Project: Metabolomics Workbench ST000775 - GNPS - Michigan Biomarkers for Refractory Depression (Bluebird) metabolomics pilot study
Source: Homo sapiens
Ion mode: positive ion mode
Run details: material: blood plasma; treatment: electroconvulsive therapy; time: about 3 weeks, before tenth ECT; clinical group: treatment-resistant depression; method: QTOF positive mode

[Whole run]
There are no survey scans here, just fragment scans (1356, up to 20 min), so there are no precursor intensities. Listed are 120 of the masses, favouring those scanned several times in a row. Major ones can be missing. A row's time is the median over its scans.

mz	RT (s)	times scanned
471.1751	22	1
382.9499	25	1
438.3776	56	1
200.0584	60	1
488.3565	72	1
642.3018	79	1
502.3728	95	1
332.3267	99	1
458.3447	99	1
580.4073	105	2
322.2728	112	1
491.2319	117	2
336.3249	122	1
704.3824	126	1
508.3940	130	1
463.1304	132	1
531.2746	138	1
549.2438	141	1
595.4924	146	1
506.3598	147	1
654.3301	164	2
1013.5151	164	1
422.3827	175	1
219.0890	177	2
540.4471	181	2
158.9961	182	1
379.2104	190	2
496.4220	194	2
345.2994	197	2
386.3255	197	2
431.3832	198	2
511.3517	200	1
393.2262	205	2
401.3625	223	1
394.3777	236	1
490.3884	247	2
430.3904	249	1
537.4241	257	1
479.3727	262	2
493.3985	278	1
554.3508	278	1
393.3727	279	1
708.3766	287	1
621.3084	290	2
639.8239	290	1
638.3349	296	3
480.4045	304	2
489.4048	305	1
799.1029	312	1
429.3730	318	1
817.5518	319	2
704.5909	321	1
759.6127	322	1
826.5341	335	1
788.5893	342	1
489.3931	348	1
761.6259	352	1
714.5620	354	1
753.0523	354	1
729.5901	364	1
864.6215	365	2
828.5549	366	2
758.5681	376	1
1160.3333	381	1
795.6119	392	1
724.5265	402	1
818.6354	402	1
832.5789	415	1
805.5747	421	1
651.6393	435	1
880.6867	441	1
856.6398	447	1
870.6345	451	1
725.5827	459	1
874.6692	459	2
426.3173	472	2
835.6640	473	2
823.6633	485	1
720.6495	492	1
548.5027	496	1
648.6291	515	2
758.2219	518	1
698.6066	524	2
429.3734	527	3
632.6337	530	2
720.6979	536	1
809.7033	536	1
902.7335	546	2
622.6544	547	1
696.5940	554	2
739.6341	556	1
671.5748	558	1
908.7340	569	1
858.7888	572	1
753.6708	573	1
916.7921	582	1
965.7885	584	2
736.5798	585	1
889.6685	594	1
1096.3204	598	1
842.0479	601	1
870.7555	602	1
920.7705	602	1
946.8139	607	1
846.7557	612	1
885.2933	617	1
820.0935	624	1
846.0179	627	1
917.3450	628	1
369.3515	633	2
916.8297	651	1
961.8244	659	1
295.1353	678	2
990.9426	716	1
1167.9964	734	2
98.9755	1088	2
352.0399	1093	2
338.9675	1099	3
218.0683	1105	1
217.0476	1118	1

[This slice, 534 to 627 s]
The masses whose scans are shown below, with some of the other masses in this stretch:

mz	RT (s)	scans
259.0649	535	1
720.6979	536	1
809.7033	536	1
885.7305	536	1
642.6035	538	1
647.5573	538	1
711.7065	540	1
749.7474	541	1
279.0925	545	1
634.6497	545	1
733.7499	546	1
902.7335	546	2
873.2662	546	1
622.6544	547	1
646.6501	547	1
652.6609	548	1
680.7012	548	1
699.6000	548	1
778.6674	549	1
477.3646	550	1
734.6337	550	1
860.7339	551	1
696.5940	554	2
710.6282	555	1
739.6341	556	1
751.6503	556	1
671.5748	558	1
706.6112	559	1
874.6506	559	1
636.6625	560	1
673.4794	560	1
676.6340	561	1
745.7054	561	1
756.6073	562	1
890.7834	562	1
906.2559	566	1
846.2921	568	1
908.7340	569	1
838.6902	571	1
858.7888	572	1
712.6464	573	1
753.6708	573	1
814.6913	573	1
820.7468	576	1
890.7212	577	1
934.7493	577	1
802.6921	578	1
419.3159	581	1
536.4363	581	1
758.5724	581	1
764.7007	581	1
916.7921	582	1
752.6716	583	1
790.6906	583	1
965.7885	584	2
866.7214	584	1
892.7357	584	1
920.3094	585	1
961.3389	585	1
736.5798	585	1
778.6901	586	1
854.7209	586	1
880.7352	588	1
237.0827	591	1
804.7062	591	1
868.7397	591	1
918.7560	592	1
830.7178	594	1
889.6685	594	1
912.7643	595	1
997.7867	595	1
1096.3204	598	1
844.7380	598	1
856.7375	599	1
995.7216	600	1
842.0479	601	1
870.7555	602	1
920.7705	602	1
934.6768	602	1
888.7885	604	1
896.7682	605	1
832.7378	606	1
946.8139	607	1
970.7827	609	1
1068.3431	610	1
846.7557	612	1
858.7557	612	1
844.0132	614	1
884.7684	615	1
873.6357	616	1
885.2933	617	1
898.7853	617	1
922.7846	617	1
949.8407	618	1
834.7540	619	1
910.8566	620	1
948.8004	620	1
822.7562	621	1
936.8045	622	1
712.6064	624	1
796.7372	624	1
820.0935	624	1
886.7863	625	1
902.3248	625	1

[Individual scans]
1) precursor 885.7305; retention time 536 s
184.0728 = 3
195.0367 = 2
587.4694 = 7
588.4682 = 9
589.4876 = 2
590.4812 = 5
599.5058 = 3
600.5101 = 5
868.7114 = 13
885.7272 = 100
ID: Tentative composition C55H98NO7+. What was isolated is the M+1 isotope of that ion. Estimated probability 0.76.

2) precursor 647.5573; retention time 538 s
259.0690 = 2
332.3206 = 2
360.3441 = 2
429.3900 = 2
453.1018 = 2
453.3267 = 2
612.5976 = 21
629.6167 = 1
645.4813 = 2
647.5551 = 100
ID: Ion formula C39H76NaO5+; adduct and structure open. This ion alone may not settle the call.

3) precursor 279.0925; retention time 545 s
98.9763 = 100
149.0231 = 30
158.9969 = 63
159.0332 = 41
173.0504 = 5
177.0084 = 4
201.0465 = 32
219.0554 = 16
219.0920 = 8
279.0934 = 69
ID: Ion formula C18H16OP+; adduct and structure open. Much of the strong signal is not assigned to this ion.

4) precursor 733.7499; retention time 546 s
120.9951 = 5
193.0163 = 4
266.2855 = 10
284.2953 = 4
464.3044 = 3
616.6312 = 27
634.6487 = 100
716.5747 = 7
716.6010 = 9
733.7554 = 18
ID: Candidate ion formulas, none certain: C48H97N2O2+ 0.16.

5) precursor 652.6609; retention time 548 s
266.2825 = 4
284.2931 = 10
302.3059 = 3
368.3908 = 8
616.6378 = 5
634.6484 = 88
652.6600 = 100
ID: C42H85NO3, seen as [M+H]+: Cer 42:0;O2. Sum composition; the individual chains are not resolved.
Assigned peaks:
  302.3059 = C18H40NO2+
  368.3908 = C24H50NO+
  616.6378 = C42H82NO+ (loss of 2 H2O)
  634.6484 = C42H84NO2+ (loss of H2O)
  652.6600 = C42H86NO3+ precursor

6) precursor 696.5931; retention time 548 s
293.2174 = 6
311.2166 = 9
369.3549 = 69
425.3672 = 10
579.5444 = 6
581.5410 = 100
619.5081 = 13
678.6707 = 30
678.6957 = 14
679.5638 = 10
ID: Ion formula C45H78NO4+; adduct and structure open. Estimated probability 0.96. Class: Steroids and steroid derivatives.
Assigned peaks:
  369.3549 = C27H45+
  619.5081 = C42H67O3+
  679.5638 = C45H75O4+ (loss of NH3)

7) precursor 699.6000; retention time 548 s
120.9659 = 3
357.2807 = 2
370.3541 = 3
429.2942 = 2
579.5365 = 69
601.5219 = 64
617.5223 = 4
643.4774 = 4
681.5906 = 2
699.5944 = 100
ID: Tentative composition C44H84KO3+. This ion alone may not settle the call.

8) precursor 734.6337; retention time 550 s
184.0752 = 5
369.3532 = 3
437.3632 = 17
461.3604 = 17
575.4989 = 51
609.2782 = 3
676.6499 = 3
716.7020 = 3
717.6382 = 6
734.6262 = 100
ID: Tentative composition C45H84NO6+. A better scan would help confirm this.

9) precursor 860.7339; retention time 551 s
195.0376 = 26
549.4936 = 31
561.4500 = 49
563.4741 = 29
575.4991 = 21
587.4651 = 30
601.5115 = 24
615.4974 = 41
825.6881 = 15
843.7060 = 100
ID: Ion formula C53H98NO7+; adduct and structure open. Estimated probability 0.99.
Assigned peaks:
  561.4500 = C35H61O5+
  587.4651 = C37H63O5+
  601.5115 = C38H67NO4+•
  615.4974 = C39H67O5+
  843.7060 = C53H95O7+ (loss of NH3)

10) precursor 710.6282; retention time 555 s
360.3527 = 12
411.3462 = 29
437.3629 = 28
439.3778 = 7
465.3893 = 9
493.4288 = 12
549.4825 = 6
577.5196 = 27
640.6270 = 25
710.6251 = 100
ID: Ion formula C43H84NO6+; adduct and structure open. Estimated probability 0.99.
Assigned peaks:
  411.3462 = C25H47O4+
  437.3629 = C27H49O4+
  439.3778 = C27H51O4+
  493.4288 = C31H57O4+
  577.5196 = C37H69O4+
  640.6270 = C40H82NO4+ (loss of C3H2O2)
  710.6251 = C43H84NO6+ precursor

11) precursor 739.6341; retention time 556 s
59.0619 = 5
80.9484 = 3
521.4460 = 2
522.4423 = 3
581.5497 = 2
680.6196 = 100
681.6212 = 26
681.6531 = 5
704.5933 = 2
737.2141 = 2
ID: Candidate ion formulas, none certain: C47H83N2O4+ 0.17.

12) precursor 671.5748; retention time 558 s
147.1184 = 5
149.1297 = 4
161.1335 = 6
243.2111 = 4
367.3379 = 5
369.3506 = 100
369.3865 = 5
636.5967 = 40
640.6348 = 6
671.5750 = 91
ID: Probably CE 20:5, C47H74O2, as [M+H]+. Estimated probability 0.76.
Assigned peaks:
  161.1335 = C12H17+
  367.3379 = C27H43+
  369.3506 = C27H45+
  671.5750 = C47H75O2+ precursor

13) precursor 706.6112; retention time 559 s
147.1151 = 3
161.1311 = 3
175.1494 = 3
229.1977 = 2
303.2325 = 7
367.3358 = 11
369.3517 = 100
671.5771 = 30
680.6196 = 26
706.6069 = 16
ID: [M+NH4]+ of CE 20:4;O, C47H76O3. Estimated probability 0.96.
Assigned peaks:
  303.2325 = C20H31O2+
  367.3358 = C27H43+
  369.3517 = C27H45+
  671.5771 = C47H75O2+ (loss of H2O + NH3)
  706.6069 = C47H80NO3+ precursor

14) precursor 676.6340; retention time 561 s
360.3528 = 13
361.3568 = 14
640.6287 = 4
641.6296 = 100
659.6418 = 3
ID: Reads as inorganic or metal-containing ion. Estimated probability 0.80.

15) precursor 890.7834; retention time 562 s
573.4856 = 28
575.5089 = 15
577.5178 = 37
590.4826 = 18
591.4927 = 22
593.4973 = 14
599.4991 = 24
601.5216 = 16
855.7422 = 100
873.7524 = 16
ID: Ion C55H104NO7+, likely [M+NH4]+ of C55H100O7; structure open. Estimated probability 0.97.
Assigned peaks:
  573.4856 = C37H65O4+
  575.5089 = C37H67O4+
  577.5178 = C37H69O4+
  590.4826 = C36H64NO5+
  601.5216 = C39H69O4+
  855.7422 = C55H99O6+ (loss of H2O + NH3)
  873.7524 = C55H101O7+ (loss of NH3)

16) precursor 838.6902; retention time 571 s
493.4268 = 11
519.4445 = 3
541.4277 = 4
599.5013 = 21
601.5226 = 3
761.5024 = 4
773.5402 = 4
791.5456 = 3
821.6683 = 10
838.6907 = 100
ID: Level 3: TG 50:7 | C53H88O6 | [M+NH4]+.
Assigned peaks:
  493.4268 = C31H57O4+
  541.4277 = C35H57O4+
  599.5013 = C39H67O4+
  601.5226 = C39H69O4+
  821.6683 = C53H89O6+ (loss of NH3)
  838.6907 = C53H92NO6+ precursor

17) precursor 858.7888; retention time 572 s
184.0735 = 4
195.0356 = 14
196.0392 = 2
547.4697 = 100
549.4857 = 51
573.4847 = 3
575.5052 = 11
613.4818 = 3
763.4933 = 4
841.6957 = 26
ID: Tentative composition C55H104NO5+.
Assigned peaks:
  547.4697 = C35H63O4+
  549.4857 = C35H65O4+
  575.5052 = C37H67O4+

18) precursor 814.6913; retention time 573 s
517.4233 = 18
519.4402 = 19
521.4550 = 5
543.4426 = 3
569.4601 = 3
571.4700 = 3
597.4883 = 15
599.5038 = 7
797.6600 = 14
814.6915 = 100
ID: Ion formula C51H92NO6+; adduct and structure open. Estimated probability 0.97. Class: Glycerolipids.
Assigned peaks:
  517.4233 = C33H57O4+
  519.4402 = C33H59O4+
  521.4550 = C33H61O4+
  543.4426 = C35H59O4+
  569.4601 = C37H61O4+
  571.4700 = C37H63O4+
  597.4883 = C39H65O4+
  599.5038 = C39H67O4+
  814.6915 = C51H92NO6+ precursor

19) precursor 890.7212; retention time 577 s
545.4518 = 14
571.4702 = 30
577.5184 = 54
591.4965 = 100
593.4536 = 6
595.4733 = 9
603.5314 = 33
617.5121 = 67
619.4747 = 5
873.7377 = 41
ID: Tentative composition C57H96NO6+.
Assigned peaks:
  571.4702 = C37H63O4+
  577.5184 = C37H69O4+
  591.4965 = C37H67O5+
  593.4536 = C39H61O4+
  595.4733 = C39H63O4+
  617.5121 = C39H69O5+
  619.4747 = C41H63O4+

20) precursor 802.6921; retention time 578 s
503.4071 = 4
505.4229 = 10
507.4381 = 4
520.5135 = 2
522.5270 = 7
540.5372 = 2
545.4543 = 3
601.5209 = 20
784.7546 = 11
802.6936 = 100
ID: Tentative composition C50H92NO6+. Estimated probability 0.88.
Assigned peaks:
  503.4071 = C32H55O4+
  505.4229 = C32H57O4+
  520.5135 = C34H66NO2+
  522.5270 = C34H68NO2+
  540.5372 = C34H70NO3+
  545.4543 = C35H61O4+
  601.5209 = C39H69O4+
  802.6936 = C50H92NO6+ precursor

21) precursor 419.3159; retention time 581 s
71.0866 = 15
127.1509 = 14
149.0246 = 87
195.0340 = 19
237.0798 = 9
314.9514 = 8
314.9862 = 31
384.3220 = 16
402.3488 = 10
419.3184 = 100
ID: [M+H]+ of C26H42O4; a weak lead is Diisononyl phthalate, CC(C)CCCCCCOC(=O)c1ccccc1C(=O)OCCCCCCC(C)C or something close to it. Estimated probability 0.65.
Ranked candidates for C26H42O4 [M+H]+:
  Diisononyl phthalate, CC(C)CCCCCCOC(=O)c1ccccc1C(=O)OCCCCCCC(C)C: 39%
  Bis(3,5,5-trimethylhexyl) phthalate, CC(CCOC(=O)c1ccccc1C(=O)OCCC(C)CC(C)(C)C)CC(C)(C)C: 8%
  Dinonyl phthalate, CCCCCCCCCOC(=O)c1ccccc1C(=O)OCCCCCCCCC: 4%
  bis(3,4,4-trimethylhexyl) benzene-1,2-dicarboxylate, CCC(C)(C)C(C)CCOC(=O)c1ccccc1C(=O)OCCC(C)C(C)(C)CC: 4%
  bis(2,2,5-trimethylhexyl) benzene-1,2-dicarboxylate, CC(C)CCC(C)(C)COC(=O)c1ccccc1C(=O)OCC(C)(C)CCC(C)C: 4%
  not listed: 41%
Assigned peaks:
  71.0866 = C5H11+
  149.0246 = C8H5O3+
  419.3184 = C26H43O4+ precursor

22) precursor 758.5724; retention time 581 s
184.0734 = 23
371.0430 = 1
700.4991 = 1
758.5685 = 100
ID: Tentative composition C42H81NO8P+. Estimated probability 0.62. Class: Glycerophospholipids.
Assigned peaks:
  184.0734 = C5H15NO4P+
  758.5685 = C42H81NO8P+ precursor

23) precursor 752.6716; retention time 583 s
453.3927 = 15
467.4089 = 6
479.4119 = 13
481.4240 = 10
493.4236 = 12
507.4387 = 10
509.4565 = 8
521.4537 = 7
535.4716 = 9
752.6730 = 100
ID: Ion formula C46H90NO6+; adduct and structure open. Estimated probability 1.00. Class: Glycerolipids.
Assigned peaks:
  453.3927 = C28H53O4+
  467.4089 = C29H55O4+
  479.4119 = C30H55O4+
  481.4240 = C30H57O4+
  493.4236 = C31H57O4+
  507.4387 = C32H59O4+
  509.4565 = C32H61O4+
  535.4716 = C34H63O4+
  752.6730 = C46H90NO6+ precursor

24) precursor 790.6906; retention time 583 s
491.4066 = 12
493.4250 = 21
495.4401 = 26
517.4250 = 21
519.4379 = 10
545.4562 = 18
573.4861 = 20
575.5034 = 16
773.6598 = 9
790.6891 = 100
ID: Ion formula C49H92NO6+; adduct and structure open. Estimated probability 1.00.
Assigned peaks:
  493.4250 = C31H57O4+
  495.4401 = C31H59O4+
  517.4250 = C33H57O4+
  545.4562 = C35H61O4+
  573.4861 = C37H65O4+
  575.5034 = C37H67O4+
  790.6891 = C49H92NO6+ precursor

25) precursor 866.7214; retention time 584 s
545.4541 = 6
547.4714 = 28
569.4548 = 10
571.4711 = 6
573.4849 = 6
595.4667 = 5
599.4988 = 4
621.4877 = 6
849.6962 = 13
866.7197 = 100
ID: [M+NH4]+ of TG 52:7, C55H92O6 (rule-based lipid annotation).
Assigned peaks:
  545.4541 = C35H61O4+
  547.4714 = C35H63O4+
  569.4548 = C37H61O4+
  571.4711 = C37H63O4+
  573.4849 = C37H65O4+
  621.4877 = C41H65O4+
  849.6962 = C55H93O6+ (loss of NH3)
  866.7197 = C55H96NO6+ precursor

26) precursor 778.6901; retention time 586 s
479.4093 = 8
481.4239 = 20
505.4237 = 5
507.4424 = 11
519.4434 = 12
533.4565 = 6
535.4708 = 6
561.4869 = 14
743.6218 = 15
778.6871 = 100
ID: Level 3: TG 45:2 | C48H88O6 | [M+NH4]+.
Assigned peaks:
  479.4093 = C30H55O4+
  481.4239 = C30H57O4+
  505.4237 = C32H57O4+
  507.4424 = C32H59O4+
  519.4434 = C33H59O4+
  533.4565 = C34H61O4+
  535.4708 = C34H63O4+
  561.4869 = C36H65O4+
  778.6871 = C48H92NO6+ precursor

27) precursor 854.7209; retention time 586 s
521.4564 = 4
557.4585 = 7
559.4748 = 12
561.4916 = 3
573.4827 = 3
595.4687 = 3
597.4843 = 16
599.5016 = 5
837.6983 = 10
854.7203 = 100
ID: triacylglycerol; TG 51:6; C54H92O6; [M+NH4]+.
Assigned peaks:
  521.4564 = C33H61O4+
  557.4585 = C36H61O4+
  559.4748 = C36H63O4+
  599.5016 = C39H67O4+
  837.6983 = C54H93O6+ (loss of NH3)
  854.7203 = C54H96NO6+ precursor

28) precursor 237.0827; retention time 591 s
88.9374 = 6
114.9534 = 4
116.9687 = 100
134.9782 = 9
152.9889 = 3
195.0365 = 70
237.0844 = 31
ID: Reads as inorganic or metal-containing ion. Estimated probability 0.93.

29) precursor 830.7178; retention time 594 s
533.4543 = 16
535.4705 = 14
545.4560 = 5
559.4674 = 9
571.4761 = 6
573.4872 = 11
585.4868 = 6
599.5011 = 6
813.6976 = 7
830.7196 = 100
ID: Lipid: TG 49:4 (C52H92O6, [M+NH4]+). Sum composition; the individual chains are not resolved.
Assigned peaks:
  533.4543 = C34H61O4+
  535.4705 = C34H63O4+
  545.4560 = C35H61O4+
  571.4761 = C37H63O4+
  573.4872 = C37H65O4+
  585.4868 = C38H65O4+
  599.5011 = C39H67O4+
  813.6976 = C52H93O6+ (loss of NH3)
  830.7196 = C52H96NO6+ precursor

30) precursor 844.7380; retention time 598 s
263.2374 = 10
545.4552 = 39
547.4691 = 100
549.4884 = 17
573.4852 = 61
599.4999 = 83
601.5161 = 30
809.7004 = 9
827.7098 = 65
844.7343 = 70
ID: Lipid: TG 50:4 (C53H94O6, [M+NH4]+). Sum composition; the individual chains are not resolved.
Assigned peaks:
  263.2374 = C18H31O+
  545.4552 = C35H61O4+
  549.4884 = C35H65O4+
  573.4852 = C37H65O4+
  601.5161 = C39H69O4+
  809.7004 = C53H93O5+ (loss of H2O + NH3)
  827.7098 = C53H95O6+ (loss of NH3)
  844.7343 = C53H98NO6+ precursor

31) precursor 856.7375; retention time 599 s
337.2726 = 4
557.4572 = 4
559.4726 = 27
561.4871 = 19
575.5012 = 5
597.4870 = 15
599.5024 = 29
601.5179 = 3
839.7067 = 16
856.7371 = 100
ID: Ion formula C54H98NO6+; adduct and structure open. Estimated probability 1.00. Class: Glycerolipids.
Assigned peaks:
  337.2726 = C21H37O3+
  557.4572 = C36H61O4+
  559.4726 = C36H63O4+
  561.4871 = C36H65O4+
  575.5012 = C37H67O4+
  597.4870 = C39H65O4+
  599.5024 = C39H67O4+
  601.5179 = C39H69O4+
  856.7371 = C54H98NO6+ precursor

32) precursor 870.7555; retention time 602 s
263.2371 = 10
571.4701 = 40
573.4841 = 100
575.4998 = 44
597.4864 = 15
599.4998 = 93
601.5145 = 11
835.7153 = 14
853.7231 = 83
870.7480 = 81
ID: The ion is best explained as C55H100NO6+.
Assigned peaks:
  263.2371 = C18H31O+
  571.4701 = C37H63O4+
  597.4864 = C39H65O4+
  835.7153 = C55H95O5+ (loss of H2O + NH3)
  870.7480 = C55H100NO6+ precursor

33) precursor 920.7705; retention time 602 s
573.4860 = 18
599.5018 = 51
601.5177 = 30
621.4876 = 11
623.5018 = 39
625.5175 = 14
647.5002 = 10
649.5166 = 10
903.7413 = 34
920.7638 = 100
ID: triacylglycerol; TG 56:8; C59H98O6; [M+NH4]+. Sum composition; the individual chains are not resolved.
Assigned peaks:
  573.4860 = C37H65O4+
  599.5018 = C39H67O4+
  601.5177 = C39H69O4+
  621.4876 = C41H65O4+
  623.5018 = C41H67O4+
  625.5175 = C41H69O4+
  647.5002 = C43H67O4+
  649.5166 = C43H69O4+
  903.7413 = C59H99O6+ (loss of NH3)
  920.7638 = C59H102NO6+ precursor

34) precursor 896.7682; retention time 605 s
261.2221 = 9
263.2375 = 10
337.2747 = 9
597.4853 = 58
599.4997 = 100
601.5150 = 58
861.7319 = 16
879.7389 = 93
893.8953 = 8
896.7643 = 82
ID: Precursor ion composition C57H102NO6+; no structure assigned.
Assigned peaks:
  261.2221 = C18H29O+
  263.2375 = C18H31O+
  337.2747 = C21H37O3+
  597.4853 = C39H65O4+
  861.7319 = C57H97O5+ (loss of H2O + NH3)
  896.7643 = C57H102NO6+ precursor

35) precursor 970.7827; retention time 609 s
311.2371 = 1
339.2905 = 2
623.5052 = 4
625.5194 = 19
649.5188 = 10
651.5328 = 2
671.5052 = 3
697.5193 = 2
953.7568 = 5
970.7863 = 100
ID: [M+NH4]+ of TG 60:11, C63H100O6 (rule-based lipid annotation).
Assigned peaks:
  311.2371 = C22H31O+
  339.2905 = C21H39O3+
  623.5052 = C41H67O4+
  625.5194 = C41H69O4+
  649.5188 = C43H69O4+
  651.5328 = C43H71O4+
  671.5052 = C45H67O4+
  697.5193 = C47H69O4+
  953.7568 = C63H101O6+ (loss of NH3)
  970.7863 = C63H104NO6+ precursor

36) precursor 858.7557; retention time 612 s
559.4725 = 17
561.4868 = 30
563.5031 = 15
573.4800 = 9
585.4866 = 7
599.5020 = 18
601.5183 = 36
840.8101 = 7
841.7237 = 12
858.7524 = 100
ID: Ion formula C54H100NO6+; adduct and structure open. Estimated probability 1.00.
Assigned peaks:
  559.4725 = C36H63O4+
  561.4868 = C36H65O4+
  563.5031 = C36H67O4+
  573.4800 = C36H63NO4+•
  585.4866 = C38H65O4+
  599.5020 = C39H67O4+
  601.5183 = C39H69O4+
  858.7524 = C54H100NO6+ precursor

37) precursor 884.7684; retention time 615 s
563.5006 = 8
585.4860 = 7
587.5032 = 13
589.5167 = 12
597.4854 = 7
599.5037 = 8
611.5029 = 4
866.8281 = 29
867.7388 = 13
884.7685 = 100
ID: Ion formula C56H102NO6+; adduct and structure open. Estimated probability 0.99. Class: Glycerolipids.
Assigned peaks:
  563.5006 = C36H67O4+
  585.4860 = C38H65O4+
  587.5032 = C38H67O4+
  589.5167 = C38H69O4+
  597.4854 = C39H65O4+
  599.5037 = C39H67O4+
  611.5029 = C40H67O4+
  884.7685 = C56H102NO6+ precursor

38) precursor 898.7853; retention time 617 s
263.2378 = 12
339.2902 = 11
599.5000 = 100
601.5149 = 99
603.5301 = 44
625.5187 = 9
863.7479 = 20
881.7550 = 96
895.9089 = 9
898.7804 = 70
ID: Level 3: TG 54:5 | C57H100O6 | [M+NH4]+. Sum composition; the individual chains are not resolved.
Assigned peaks:
  263.2378 = C18H31O+
  339.2902 = C21H39O3+
  625.5187 = C41H69O4+
  863.7479 = C57H99O5+ (loss of H2O + NH3)
  881.7550 = C57H101O6+ (loss of NH3)
  898.7804 = C57H104NO6+ precursor

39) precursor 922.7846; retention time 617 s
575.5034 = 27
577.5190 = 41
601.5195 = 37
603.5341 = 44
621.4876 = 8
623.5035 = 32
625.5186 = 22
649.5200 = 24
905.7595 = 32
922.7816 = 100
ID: Lipid: TG 56:7 (C59H100O6, [M+NH4]+). Only the total of carbons and double bonds is known.
Assigned peaks:
  575.5034 = C37H67O4+
  577.5190 = C37H69O4+
  601.5195 = C39H69O4+
  603.5341 = C39H71O4+
  621.4876 = C41H65O4+
  623.5035 = C41H67O4+
  625.5186 = C41H69O4+
  649.5200 = C43H69O4+
  905.7595 = C59H101O6+ (loss of NH3)
  922.7816 = C59H104NO6+ precursor

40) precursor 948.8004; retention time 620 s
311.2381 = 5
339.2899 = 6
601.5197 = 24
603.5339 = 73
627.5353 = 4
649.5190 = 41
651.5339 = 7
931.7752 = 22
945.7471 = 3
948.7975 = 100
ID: [M+NH4]+ of TG 58:8, C61H102O6 (rule-based lipid annotation).
Assigned peaks:
  311.2381 = C22H31O+
  339.2899 = C21H39O3+
  601.5197 = C39H69O4+
  603.5339 = C39H71O4+
  627.5353 = C41H71O4+
  649.5190 = C43H69O4+
  651.5339 = C43H71O4+
  931.7752 = C61H103O6+ (loss of NH3)
  948.7975 = C61H106NO6+ precursor

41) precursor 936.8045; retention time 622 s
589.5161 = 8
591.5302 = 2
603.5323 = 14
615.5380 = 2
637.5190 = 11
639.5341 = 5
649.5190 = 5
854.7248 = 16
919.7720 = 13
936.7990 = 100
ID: Ion formula C60H106NO6+; adduct and structure open. Estimated probability 0.99. Class: Glycerolipids.
Assigned peaks:
  603.5323 = C39H71O4+
  615.5380 = C40H71O4+
  637.5190 = C42H69O4+
  639.5341 = C42H71O4+
  649.5190 = C43H69O4+
  854.7248 = C54H96NO6+ (loss of C6H10)
  919.7720 = C60H103O6+ (loss of NH3)
  936.7990 = C60H106NO6+ precursor

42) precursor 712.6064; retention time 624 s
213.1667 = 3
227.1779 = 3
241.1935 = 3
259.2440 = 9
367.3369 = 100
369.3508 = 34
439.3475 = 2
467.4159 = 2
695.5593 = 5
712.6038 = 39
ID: Tentatively the lipid CE 22:7 (C49H74O2, [M+NH4]+). Estimated probability 0.59.
Assigned peaks:
  259.2440 = C19H31+
  367.3369 = C27H43+
  369.3508 = C27H45+
  712.6038 = C49H78NO2+ precursor

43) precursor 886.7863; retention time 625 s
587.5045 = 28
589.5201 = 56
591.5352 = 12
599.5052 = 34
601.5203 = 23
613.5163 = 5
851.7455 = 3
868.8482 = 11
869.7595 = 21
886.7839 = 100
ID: triacylglycerol; TG 53:4; C56H100O6; [M+NH4]+.
Assigned peaks:
  587.5045 = C38H67O4+
  589.5201 = C38H69O4+
  591.5352 = C38H71O4+
  599.5052 = C39H67O4+
  601.5203 = C39H69O4+
  613.5163 = C40H69O4+
  851.7455 = C56H99O5+ (loss of H2O + NH3)
  869.7595 = C56H101O6+ (loss of NH3)
  886.7839 = C56H104NO6+ precursor

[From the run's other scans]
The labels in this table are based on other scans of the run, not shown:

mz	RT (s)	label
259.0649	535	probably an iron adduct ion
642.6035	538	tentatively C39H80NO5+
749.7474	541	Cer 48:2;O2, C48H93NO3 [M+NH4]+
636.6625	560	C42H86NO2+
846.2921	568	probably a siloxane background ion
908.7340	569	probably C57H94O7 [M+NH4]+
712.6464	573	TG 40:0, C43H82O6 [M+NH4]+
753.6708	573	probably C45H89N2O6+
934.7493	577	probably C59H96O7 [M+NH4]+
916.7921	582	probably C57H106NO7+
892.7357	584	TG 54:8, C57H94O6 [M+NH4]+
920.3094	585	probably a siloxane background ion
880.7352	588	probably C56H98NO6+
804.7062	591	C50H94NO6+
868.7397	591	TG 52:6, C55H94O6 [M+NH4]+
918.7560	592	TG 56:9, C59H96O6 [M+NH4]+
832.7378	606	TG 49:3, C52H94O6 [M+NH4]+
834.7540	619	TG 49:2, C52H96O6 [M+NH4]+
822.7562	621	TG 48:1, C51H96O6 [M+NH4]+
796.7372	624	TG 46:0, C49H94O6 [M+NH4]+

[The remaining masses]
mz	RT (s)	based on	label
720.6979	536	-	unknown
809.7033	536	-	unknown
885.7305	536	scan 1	perhaps an isotope peak of C55H98NO7+
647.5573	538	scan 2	probably C39H76NaO5+
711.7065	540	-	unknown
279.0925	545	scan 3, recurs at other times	probably C18H16OP+ (the spectrum may be mixed) (perhaps background, or a peak's tail)
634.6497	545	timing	probably [M+H-H2O]+ of the molecule that gives 652.6609 (putatively Cer 42:0;O2)
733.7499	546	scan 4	unknown
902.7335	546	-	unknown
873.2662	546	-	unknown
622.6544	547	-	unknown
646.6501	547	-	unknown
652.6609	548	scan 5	putatively Cer 42:0;O2, C42H85NO3 [M+H]+
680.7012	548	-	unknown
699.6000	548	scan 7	tentatively C44H84KO3+
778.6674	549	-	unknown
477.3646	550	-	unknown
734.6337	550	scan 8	tentatively C45H84NO6+
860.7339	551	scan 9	C53H98NO7+
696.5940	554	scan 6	C45H78NO4+
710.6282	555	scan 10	C43H84NO6+
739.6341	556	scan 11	unknown
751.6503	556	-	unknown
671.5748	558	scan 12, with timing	likely CE 20:5, C47H74O2 [M+H]+, though it may just be [M+H-H2O]+ of the molecule that gives 706.6112 (CE 20:4;O)
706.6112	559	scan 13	CE 20:4;O, C47H76O3 [M+NH4]+
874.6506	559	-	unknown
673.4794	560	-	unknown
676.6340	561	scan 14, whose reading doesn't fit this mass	unknown
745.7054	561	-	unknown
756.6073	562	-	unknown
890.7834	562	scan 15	probably C55H100O7 [M+NH4]+
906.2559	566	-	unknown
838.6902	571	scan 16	TG 50:7, C53H88O6 [M+NH4]+
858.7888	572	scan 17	tentatively C55H104NO5+
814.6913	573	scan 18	C51H92NO6+
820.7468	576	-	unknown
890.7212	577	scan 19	tentatively C57H96NO6+
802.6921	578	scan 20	tentatively C50H92NO6+
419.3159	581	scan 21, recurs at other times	tentatively Diisononyl phthalate or an isomer, C26H42O4 [M+H]+, usually a lab contaminant (perhaps background, or a peak's tail)
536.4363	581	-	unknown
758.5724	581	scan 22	tentatively C42H81NO8P+
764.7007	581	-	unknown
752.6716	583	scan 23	C46H90NO6+
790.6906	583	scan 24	C49H92NO6+
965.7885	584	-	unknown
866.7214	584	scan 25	TG 52:7, C55H92O6 [M+NH4]+
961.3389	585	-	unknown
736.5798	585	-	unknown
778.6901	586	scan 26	TG 45:2, C48H88O6 [M+NH4]+
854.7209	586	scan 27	TG 51:6, C54H92O6 [M+NH4]+
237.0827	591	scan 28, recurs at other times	probably an inorganic or metal-containing ion (perhaps background, or a peak's tail)
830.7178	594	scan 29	TG 49:4, C52H92O6 [M+NH4]+
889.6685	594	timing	probably [M+K]+ of the molecule that gives 868.7397 (TG 52:6)
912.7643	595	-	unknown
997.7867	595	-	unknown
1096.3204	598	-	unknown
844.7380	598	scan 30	TG 50:4, C53H94O6 [M+NH4]+
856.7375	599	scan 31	C54H98NO6+
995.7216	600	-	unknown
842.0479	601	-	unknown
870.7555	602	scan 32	C55H100NO6+
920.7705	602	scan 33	TG 56:8, C59H98O6 [M+NH4]+
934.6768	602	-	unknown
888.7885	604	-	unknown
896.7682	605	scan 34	C57H102NO6+
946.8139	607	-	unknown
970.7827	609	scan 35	TG 60:11, C63H100O6 [M+NH4]+
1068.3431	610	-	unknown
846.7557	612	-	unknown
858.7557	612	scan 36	C54H100NO6+
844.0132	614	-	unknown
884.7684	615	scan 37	C56H102NO6+
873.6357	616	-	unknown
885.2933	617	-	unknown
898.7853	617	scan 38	TG 54:5, C57H100O6 [M+NH4]+
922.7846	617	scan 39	TG 56:7, C59H100O6 [M+NH4]+
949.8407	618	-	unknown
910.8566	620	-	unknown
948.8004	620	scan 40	TG 58:8, C61H102O6 [M+NH4]+
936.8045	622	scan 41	C60H106NO6+
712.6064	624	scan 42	tentatively CE 22:7, C49H74O2 [M+NH4]+
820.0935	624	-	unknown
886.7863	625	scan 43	TG 53:4, C56H100O6 [M+NH4]+
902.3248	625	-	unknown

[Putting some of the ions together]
- At 548 s, 2 masses probably come from one molecule, putatively Cer 42:0;O2 (C42H85NO3): 652.6609 [M+H]+ and 634.6497 [M+H-H2O]+.
- At 591 s, 2 masses probably come from one molecule, TG 52:6 (C55H94O6): 868.7397 [M+NH4]+ and 889.6685 [M+K]+.